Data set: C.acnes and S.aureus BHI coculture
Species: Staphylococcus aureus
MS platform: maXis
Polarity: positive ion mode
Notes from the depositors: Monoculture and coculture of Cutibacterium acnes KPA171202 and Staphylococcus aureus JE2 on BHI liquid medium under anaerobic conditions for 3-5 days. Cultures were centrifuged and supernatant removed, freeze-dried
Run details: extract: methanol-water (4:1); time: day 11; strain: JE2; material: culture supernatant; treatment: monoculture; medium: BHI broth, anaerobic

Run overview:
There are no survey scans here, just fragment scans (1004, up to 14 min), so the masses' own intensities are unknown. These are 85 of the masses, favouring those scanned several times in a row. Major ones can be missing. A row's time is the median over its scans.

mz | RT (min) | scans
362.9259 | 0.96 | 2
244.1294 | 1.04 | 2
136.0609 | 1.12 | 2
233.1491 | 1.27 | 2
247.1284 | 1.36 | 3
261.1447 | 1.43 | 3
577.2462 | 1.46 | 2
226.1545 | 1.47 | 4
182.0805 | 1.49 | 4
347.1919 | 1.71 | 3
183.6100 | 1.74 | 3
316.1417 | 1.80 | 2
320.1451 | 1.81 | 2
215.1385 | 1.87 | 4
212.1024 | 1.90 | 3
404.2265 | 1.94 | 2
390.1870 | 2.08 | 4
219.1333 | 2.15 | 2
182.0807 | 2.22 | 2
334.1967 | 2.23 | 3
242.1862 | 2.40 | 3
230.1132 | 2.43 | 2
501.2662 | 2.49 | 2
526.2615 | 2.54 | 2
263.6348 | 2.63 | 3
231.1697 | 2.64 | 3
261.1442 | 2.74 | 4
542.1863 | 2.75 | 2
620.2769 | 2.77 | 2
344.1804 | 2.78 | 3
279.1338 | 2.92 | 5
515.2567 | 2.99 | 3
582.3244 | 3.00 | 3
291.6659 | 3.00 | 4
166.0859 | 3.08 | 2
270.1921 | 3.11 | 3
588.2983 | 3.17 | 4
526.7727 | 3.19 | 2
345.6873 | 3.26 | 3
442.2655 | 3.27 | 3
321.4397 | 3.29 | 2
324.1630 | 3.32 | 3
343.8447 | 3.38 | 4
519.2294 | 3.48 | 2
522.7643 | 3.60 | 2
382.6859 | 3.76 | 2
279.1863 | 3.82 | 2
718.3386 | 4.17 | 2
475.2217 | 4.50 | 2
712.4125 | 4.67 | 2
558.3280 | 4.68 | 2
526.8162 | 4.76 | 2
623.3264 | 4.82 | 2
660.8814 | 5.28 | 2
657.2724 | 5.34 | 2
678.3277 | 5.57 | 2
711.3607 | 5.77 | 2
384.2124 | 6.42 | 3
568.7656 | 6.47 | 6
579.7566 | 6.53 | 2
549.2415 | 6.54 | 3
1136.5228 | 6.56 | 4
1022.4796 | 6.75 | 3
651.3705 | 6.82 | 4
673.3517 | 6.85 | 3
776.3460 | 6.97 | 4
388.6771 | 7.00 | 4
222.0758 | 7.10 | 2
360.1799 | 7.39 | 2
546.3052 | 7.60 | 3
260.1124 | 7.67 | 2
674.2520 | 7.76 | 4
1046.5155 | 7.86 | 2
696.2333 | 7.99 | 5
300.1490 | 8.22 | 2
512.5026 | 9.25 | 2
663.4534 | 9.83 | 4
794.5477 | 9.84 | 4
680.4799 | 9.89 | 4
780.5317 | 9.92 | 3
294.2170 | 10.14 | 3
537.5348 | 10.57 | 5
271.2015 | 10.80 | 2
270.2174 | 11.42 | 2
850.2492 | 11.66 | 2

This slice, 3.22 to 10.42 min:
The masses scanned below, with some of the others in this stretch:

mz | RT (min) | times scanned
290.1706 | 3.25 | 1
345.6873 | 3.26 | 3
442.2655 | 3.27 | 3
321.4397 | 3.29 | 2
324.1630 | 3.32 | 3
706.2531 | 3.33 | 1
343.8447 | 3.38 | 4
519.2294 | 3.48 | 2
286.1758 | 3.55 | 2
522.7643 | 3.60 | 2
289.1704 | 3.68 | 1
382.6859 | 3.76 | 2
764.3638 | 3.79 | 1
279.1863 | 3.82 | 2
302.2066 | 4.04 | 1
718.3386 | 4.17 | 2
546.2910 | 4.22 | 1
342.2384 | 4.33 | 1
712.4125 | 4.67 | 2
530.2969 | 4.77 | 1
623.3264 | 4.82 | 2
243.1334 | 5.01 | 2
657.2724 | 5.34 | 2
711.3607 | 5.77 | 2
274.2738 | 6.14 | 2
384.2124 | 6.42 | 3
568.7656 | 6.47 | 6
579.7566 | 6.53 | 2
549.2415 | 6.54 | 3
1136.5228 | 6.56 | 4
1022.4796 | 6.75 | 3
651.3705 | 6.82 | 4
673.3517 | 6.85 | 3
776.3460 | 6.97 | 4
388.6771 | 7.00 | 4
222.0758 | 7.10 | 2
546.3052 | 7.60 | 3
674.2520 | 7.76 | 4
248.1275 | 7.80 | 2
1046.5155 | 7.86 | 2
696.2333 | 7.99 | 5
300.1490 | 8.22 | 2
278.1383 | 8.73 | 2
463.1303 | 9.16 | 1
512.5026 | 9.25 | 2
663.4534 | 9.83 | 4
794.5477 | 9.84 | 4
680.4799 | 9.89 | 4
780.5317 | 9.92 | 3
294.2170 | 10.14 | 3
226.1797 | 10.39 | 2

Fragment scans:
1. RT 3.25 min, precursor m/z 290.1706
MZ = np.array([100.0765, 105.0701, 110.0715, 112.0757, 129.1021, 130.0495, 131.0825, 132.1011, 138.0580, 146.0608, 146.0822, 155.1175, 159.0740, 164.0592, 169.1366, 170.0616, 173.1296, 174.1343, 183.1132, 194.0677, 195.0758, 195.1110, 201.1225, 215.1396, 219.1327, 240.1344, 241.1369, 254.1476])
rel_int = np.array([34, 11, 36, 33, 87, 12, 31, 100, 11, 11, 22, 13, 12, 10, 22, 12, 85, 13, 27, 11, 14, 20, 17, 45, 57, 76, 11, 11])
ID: Likely formula C12H23N3O5 ([M+H]+, ion C12H24N3O5+). (p = 0.95).
Peak formulas, by exact mass: 219.1327 C9H19N2O4+ loss of C3H5NO | 201.1225 C9H17N2O3+ loss of C3H7NO2 | 195.1110 C10H15N2O2+ | 195.0758 C9H11N2O3+ | 194.0677 C9H10N2O3+• | 155.1175 C8H15N2O+ | 146.0822 C9H10N2+• | 132.1011 C6H14NO2+ | 130.0495 C5H8NO3+ | 129.1021 C6H13N2O+ | 112.0757 C6H10NO+ | 110.0715 C5H8N3+ | 105.0701 C8H9+

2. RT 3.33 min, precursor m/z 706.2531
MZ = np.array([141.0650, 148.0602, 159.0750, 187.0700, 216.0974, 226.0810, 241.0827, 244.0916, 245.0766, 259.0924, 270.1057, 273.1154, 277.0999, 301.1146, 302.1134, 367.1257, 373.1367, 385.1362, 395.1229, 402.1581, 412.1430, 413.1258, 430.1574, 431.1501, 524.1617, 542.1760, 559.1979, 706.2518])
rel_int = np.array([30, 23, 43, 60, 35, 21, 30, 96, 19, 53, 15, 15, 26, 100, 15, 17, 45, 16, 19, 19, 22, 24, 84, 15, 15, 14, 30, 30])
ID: Likely formula C26H39N7O16 ([M+H]+, ion C26H40N7O16+). (p = 0.93). Class: Polypeptides.
Peak formulas, by exact mass: 706.2518 precursor | 402.1581 C14H28NO12+ | 395.1229 C9H23N4O13+ | 373.1367 C19H21N2O6+ | 244.0916 C9H14N3O5+ | 241.0827 C11H9N6O+ | 226.0810 C9H12N3O4+ | 187.0700 C7H11N2O4+ | 159.0750 C6H11N2O3+ | 141.0650 C6H9N2O2+

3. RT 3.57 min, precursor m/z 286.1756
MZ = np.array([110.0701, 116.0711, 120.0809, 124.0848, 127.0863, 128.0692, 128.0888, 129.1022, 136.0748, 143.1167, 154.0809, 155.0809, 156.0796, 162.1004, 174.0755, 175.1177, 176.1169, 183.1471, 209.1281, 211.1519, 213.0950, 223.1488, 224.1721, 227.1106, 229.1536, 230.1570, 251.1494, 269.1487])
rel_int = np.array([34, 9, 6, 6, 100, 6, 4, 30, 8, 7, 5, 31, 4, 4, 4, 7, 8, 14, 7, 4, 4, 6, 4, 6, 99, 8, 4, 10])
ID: Likely formula C13H23N3O4 ([M+H]+, ion C13H24N3O4+). (p = 0.97).
Peak formulas, by exact mass: 269.1487 C13H21N2O4+ loss of NH3 | 229.1536 C11H21N2O3+ loss of C2H3NO | 209.1281 C11H17N2O2+ loss of C2H7NO2 | 176.1169 C10H14N3+ | 174.0755 C7H12NO4+ | 156.0796 C11H10N+ | 155.0809 C7H11N2O2+ | 154.0809 C3H12N3O4+ | 143.1167 C7H15N2O+ | 136.0748 C8H10NO+ | 129.1022 C6H13N2O+ | 128.0692 C6H10NO2+ | 127.0863 C6H11N2O+ | 120.0809 C8H10N+ | 116.0711 C5H10NO2+ | 110.0701 C5H8N3+
Structure candidates for C13H23N3O4 [M+H]+, most likely first: Gly-Pro-Ile, CCC(C)C(NC(=O)C1CCCN1C(=O)CN)C(=O)O (0.14) | Gly-Pro-Leu, CC(C)CC(NC(=O)C1CCCN1C(=O)CN)C(=O)O (0.08) | none of these (0.78)

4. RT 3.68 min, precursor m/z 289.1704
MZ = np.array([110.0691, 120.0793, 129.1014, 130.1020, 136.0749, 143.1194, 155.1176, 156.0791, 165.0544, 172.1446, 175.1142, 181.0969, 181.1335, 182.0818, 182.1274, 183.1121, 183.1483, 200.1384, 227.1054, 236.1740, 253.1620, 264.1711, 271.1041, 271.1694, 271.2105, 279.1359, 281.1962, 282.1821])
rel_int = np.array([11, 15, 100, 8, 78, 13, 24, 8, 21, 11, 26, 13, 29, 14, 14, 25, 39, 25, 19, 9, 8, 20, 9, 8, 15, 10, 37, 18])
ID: By mass alone: 155.1176 C8H15N2O+, 129.1014 C6H13N2O+. No formula scored well. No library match.

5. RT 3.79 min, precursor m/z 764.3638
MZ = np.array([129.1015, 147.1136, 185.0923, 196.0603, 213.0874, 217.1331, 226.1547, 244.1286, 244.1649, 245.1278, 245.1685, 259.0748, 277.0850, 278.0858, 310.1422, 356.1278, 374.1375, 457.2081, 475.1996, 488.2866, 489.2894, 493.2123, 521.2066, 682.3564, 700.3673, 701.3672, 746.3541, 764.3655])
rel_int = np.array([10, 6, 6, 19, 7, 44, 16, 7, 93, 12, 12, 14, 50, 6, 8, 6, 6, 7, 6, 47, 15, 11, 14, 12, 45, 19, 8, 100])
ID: Likely formula C35H53N7O10S ([M+H]+, ion C35H54N7O10S+). (p = 0.90).
Peak formulas, by exact mass: 764.3655 precursor | 746.3541 C35H52N7O9S+ loss of H2O | 682.3564 C31H52N7O8S+ loss of C4H2O2 | 521.2066 C26H35NO8S+• | 493.2123 C28H33N2O4S+ | 245.1278 C14H17N2O2+ | 244.1649 C11H22N3O3+ | 226.1547 C11H20N3O2+ | 217.1331 C13H17N2O+ | 213.0874 C10H9N6+ | 129.1015 C6H13N2O+
Structure candidates for C35H53N7O10S [M+H]+, most likely first: CS(=O)CCC(NC(=O)C(N)CCC(=O)O)C(=O)N1CCCC1C(=O)NC(Cc1ccccc1)C(=O)N1CCCC1C(=O)NC(CCCCN)C(=O)O (in silico) (0.23) | none of these (0.77)

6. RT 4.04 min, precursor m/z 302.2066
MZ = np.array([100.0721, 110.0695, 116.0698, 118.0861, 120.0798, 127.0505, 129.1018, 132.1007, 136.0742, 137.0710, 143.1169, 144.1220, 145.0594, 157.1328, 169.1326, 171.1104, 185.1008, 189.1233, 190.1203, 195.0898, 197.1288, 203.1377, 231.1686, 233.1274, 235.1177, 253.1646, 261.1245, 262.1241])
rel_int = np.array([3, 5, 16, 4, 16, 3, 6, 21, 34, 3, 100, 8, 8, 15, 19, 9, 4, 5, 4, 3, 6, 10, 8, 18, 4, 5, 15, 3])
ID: Likely formula C14H27N3O4 ([M+H]+, ion C14H28N3O4+). (p = 0.91).
Peak formulas, by exact mass: 231.1686 C11H23N2O3+ loss of C3H5NO | 203.1377 C9H19N2O3+ loss of C5H9NO | 189.1233 C8H17N2O3+ | 169.1326 C9H17N2O+ | 157.1328 C8H17N2O+ | 145.0594 C5H9N2O3+ | 143.1169 C7H15N2O+ | 136.0742 C8H10NO+ | 132.1007 C6H14NO2+ | 129.1018 C6H13N2O+ | 120.0798 C8H10N+ | 116.0698 C5H10NO2+

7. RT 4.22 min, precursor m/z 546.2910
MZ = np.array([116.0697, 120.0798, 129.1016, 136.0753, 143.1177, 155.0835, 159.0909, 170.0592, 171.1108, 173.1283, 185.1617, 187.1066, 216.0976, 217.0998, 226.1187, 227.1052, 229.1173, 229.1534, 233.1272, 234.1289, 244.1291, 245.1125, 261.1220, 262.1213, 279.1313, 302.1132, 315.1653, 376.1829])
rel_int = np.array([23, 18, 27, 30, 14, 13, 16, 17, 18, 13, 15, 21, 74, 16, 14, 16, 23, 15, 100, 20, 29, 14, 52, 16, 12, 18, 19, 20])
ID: Likely formula C27H39N5O7 ([M+H]+, ion C27H40N5O7+). (p = 0.92).
Peak formulas, by exact mass: 315.1653 C13H23N4O5+ | 302.1132 C15H16N3O4+ | 262.1213 C18H16NO+ | 261.1220 C14H17N2O3+ | 245.1125 C10H17N2O5+ | 233.1272 C13H17N2O2+ | 229.1534 C11H21N2O3+ | 229.1173 C10H17N2O4+ | 227.1052 C15H15O2+ | 226.1187 C12H18O4+• | 216.0976 C8H14N3O4+ | 187.1066 C8H15N2O3+ | 173.1283 C8H17N2O2+ | 170.0592 C11H8NO+ | 159.0909 C10H11N2+ | 143.1177 C7H15N2O+ | 136.0753 C8H10NO+ | 129.1016 C6H13N2O+ | 120.0798 C8H10N+ | 116.0697 C5H10NO2+

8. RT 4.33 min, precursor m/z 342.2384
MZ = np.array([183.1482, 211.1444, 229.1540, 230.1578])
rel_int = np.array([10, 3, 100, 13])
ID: diprotin A, CCC(C)C(N)C(=O)N1CCCC1C(=O)NC(C(=O)O)C(C)CC or a close isomer (C17H31N3O4, [M+H]+). (p = 0.95).
Peak formulas, by exact mass: 229.1540 C11H21N2O3+ | 183.1482 C10H19N2O+
Structure candidates for C17H31N3O4 [M+H]+, most likely first: diprotin A, CCC(C)C(N)C(=O)N1CCCC1C(=O)NC(C(=O)O)C(C)CC (0.40) | Ile-Pro-Leu, CCC(C)C(N)C(=O)N1CCCC1C(=O)NC(CC(C)C)C(=O)O (0.06) | Leu-Pro-Ile, CCC(C)C(NC(=O)C1CCCN1C(=O)C(N)CC(C)C)C(=O)O (0.05) | none of these (0.49)

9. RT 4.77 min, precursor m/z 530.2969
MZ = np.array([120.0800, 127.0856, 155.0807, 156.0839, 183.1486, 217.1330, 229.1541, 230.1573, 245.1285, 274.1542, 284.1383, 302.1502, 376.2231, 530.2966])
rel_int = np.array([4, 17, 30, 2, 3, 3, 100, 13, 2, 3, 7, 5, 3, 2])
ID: Likely formula C27H39N5O6 ([M+H]+, ion C27H40N5O6+). (p = 0.98). Class: Polypeptides.
Peak formulas, by exact mass: 530.2966 precursor | 284.1383 C16H18N3O2+ | 229.1541 C11H21N2O3+ | 155.0807 C7H11N2O2+ | 127.0856 C6H11N2O+
Structure candidates for C27H39N5O6 [M+H]+, most likely first: CCC(C)C(NC(=O)C1CCCN1C(=O)C(Cc1ccccc1)NC(=O)C1CCCN1C(=O)CN)C(=O)O (0.49) | CC(C)CC(NC(=O)C1CCCN1C(=O)C(Cc1ccccc1)NC(=O)C1CCCN1C(=O)CN)C(=O)O (0.21) | none of these (0.30)

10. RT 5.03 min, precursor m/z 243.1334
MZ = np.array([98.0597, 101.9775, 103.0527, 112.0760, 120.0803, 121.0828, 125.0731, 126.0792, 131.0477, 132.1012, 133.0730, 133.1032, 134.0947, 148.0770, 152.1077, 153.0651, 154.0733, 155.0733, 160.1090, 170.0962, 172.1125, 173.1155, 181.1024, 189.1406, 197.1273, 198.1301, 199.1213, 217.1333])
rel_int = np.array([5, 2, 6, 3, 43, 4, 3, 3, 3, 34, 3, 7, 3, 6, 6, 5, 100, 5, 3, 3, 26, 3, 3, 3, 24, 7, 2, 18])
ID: Likely formula C11H18N2O4 ([M+H]+, ion C11H19N2O4+). (p = 0.93).
Peak formulas, by exact mass: 197.1273 C10H17N2O2+ loss of CH2O2 | 154.0733 C7H10N2O2+• | 153.0651 C7H9N2O2+ loss of C4H10O2 | 132.1012 C6H14NO2+ | 120.0803 C8H10N+ | 98.0597 C5H8NO+
Structure candidates for C11H18N2O4 [M+H]+, most likely first: CC(C)CC1NC(=O)C(CCC(=O)O)NC1=O (0.13) | CC(CC1NC(=O)C(C(C)C)NC1=O)C(=O)O (in silico) (0.05) | Pyroglutamylleucine, CC(C)CC(NC(=O)C1CCC(=O)N1)C(=O)O (0.04) | none of these (0.78)

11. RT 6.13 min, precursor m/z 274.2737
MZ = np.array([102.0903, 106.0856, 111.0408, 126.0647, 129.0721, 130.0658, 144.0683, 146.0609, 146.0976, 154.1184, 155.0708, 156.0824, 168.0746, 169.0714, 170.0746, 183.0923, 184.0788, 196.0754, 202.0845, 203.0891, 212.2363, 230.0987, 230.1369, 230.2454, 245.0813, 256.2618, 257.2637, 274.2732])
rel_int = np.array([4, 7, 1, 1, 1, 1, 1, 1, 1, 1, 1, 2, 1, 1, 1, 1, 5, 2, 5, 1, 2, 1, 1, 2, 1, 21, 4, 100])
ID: Ion formula C16H36NO2+; adduct and structure open. (p = 1.00). Class: Fatty Acyls.
Peak formulas, by exact mass: 274.2732 precursor | 256.2618 C16H34NO+ loss of H2O | 212.2363 C14H30N+ loss of C2H6O2

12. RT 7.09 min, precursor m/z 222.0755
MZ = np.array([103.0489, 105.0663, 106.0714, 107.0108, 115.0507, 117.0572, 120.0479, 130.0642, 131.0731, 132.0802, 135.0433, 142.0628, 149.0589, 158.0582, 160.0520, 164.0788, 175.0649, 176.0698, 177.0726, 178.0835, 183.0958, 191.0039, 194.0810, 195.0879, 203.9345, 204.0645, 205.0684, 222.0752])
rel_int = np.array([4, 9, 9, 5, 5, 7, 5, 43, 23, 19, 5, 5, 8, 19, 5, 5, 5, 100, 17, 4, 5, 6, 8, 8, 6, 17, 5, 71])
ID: Likely formula C11H11NO4 ([M+H]+, ion C11H12NO4+). (p = 0.95).
Peak formulas, by exact mass: 222.0752 precursor | 204.0645 C11H10NO3+ loss of H2O | 194.0810 C10H12NO3+ loss of CO | 176.0698 C10H10NO2+ loss of CH2O2 | 149.0589 C9H9O2+ loss of C2H3NO2 | 135.0433 C8H7O2+ loss of C3H5NO2 | 132.0802 C9H10N+ loss of C2H2O4 | 131.0731 C9H9N+• | 130.0642 C9H8N+ loss of C2H4O4

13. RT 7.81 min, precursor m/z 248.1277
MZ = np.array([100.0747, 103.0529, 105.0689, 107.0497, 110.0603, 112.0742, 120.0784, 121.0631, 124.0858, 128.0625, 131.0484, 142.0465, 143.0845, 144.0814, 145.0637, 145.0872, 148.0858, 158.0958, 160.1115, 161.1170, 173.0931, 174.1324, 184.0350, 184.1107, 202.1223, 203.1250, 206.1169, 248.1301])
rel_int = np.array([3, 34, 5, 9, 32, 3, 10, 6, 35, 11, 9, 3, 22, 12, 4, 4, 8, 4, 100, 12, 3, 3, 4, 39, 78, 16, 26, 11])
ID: Likely formula C14H17NO3 ([M+H]+, ion C14H18NO3+). (p = 0.97). Class: Carboxylic acids and derivatives.
Peak formulas, by exact mass: 206.1169 C12H16NO2+ loss of C2H2O | 202.1223 C13H16NO+ loss of CH2O2 | 184.1107 C13H14N+ loss of CH2O2 + H2O | 160.1115 C11H14N+ loss of C3H4O3 | 145.0637 C10H9O+ | 143.0845 C11H11+ | 131.0484 C9H7O+ | 110.0603 C6H8NO+ | 105.0689 C8H9+ | 103.0529 C8H7+
Structure candidates for C14H17NO3 [M+H]+, most likely first: 2-(4-oxopent-2-en-2-ylamino)-3-phenylpropanoic acid, CC(=O)C=C(C)NC(Cc1ccccc1)C(=O)O (0.45) | none of these (0.55)

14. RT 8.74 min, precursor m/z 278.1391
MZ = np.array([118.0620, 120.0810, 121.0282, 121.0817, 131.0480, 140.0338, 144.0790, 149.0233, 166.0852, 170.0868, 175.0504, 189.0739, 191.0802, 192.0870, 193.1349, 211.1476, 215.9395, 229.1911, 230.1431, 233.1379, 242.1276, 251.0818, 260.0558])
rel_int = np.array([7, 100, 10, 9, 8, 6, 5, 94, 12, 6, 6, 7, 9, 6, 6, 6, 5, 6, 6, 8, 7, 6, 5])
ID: Likely formula C15H19NO4 ([M+H]+, ion C15H20NO4+). (p = 0.95).
Peak formulas, by exact mass: 166.0852 C9H12NO2+ | 149.0233 C8H5O3+ | 140.0338 C6H6NO3+ | 131.0480 C9H7O+ | 121.0282 C7H5O2+ | 120.0810 C8H10N+
Structure candidates for C15H19NO4 [M+H]+, most likely first: 2-(5-oxohexanoylamino)-3-phenylpropanoic acid, CC(=O)CCCC(=O)NC(Cc1ccccc1)C(=O)O (0.13) | none of these (0.87)

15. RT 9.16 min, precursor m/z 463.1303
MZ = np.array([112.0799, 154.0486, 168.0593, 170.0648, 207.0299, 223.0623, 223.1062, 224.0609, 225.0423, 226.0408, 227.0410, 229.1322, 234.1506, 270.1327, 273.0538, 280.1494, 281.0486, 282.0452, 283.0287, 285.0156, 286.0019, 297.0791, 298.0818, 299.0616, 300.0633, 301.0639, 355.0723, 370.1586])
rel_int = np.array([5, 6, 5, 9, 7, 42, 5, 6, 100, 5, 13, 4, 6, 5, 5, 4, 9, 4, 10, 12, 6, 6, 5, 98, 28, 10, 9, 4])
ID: Reads as siloxane background ion. (p = 0.92)

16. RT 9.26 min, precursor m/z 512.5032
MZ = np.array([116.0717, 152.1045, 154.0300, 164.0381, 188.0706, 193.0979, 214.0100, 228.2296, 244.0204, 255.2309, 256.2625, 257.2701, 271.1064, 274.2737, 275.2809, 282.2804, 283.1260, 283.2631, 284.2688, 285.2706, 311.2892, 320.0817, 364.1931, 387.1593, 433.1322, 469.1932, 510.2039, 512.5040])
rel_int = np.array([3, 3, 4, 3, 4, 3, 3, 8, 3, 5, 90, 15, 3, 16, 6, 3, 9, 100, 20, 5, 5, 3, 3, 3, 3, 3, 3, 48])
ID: Ion formula C32H66NO3+; adduct and structure open. (p = 0.94).
Peak formulas, by exact mass: 512.5040 precursor | 283.2631 C18H35O2+ | 274.2737 C16H36NO2+ | 256.2625 C16H34NO+ | 255.2309 C16H31O2+

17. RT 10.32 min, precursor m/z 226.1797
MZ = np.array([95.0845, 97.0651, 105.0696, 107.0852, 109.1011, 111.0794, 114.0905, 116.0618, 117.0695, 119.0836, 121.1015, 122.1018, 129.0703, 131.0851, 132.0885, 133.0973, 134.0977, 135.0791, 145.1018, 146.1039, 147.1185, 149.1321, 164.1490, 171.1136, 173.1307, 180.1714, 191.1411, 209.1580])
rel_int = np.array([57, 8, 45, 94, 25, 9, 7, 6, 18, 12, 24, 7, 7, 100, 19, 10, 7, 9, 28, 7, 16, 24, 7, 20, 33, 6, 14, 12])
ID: Ion formula C13H24NO2+; adduct and structure open. (p = 0.95).
Peak formulas, by exact mass: 149.1321 C11H17+ loss of C2H7NO2 | 131.0851 C10H11+ | 121.1015 C9H13+ | 117.0695 C9H9+ | 114.0905 C6H12NO+ | 111.0794 C7H11O+ | 109.1011 C8H13+ | 107.0852 C8H11+ | 105.0696 C8H9+ | 97.0651 C6H9O+ | 95.0845 C7H11+

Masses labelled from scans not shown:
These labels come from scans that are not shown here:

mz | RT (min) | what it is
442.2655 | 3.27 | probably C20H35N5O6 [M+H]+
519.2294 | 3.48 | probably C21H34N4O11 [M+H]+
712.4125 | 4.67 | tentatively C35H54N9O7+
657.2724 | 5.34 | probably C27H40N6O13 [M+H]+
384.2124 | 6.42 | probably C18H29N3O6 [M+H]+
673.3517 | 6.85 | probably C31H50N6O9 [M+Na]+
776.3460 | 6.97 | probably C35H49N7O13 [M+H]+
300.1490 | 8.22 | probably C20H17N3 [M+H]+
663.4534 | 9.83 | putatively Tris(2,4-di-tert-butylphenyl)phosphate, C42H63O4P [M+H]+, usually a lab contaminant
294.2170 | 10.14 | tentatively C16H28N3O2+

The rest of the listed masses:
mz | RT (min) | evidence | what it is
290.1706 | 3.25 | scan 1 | probably C12H23N3O5 [M+H]+
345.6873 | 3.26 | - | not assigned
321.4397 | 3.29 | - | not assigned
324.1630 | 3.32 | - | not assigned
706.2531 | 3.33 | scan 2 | probably C26H39N7O16 [M+H]+
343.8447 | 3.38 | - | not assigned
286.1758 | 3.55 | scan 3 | probably C13H23N3O4 [M+H]+
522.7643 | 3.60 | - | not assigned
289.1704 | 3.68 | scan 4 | not assigned
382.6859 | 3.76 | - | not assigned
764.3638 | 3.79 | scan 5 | probably C35H53N7O10S [M+H]+
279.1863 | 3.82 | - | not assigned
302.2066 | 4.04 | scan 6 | probably C14H27N3O4 [M+H]+
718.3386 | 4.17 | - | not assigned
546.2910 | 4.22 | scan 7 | probably C27H39N5O7 [M+H]+
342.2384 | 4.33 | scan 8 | diprotin A or an isomer, C17H31N3O4 [M+H]+
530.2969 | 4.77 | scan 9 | probably C27H39N5O6 [M+H]+
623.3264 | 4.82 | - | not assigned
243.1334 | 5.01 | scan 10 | probably C11H18N2O4 [M+H]+
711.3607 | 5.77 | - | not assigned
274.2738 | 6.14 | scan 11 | C16H36NO2+
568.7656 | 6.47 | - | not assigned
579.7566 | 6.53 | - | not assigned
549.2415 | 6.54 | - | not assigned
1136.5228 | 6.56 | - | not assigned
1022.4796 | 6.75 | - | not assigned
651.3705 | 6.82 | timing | probably [M+H]+ of the molecule that gives 673.3517 (C31H50N6O9)
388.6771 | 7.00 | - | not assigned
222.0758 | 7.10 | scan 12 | probably C11H11NO4 [M+H]+
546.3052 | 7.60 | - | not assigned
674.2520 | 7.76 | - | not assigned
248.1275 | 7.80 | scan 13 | probably C14H17NO3 [M+H]+
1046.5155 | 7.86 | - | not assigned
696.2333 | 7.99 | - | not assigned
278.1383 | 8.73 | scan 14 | probably C15H19NO4 [M+H]+
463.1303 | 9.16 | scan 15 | probably a siloxane background ion
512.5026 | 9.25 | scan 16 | C32H66NO3+
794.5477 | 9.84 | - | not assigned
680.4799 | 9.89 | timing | probably [M+NH4]+ of the molecule that gives 663.4534 (putatively Tris(2,4-di-tert-butylphenyl)phosphate), usually a lab contaminant
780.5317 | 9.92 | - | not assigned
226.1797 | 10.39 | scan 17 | C13H24NO2+

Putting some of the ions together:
- At 6.85 min, 2 masses probably come from one molecule, C31H50N6O9: 673.3517 [M+Na]+ and 651.3705 [M+H]+.
- At 9.83 min, 2 masses probably come from one molecule, putatively Tris(2,4-di-tert-butylphenyl)phosphate (C42H63O4P), usually a lab contaminant: 663.4534 [M+H]+ and 680.4799 [M+NH4]+.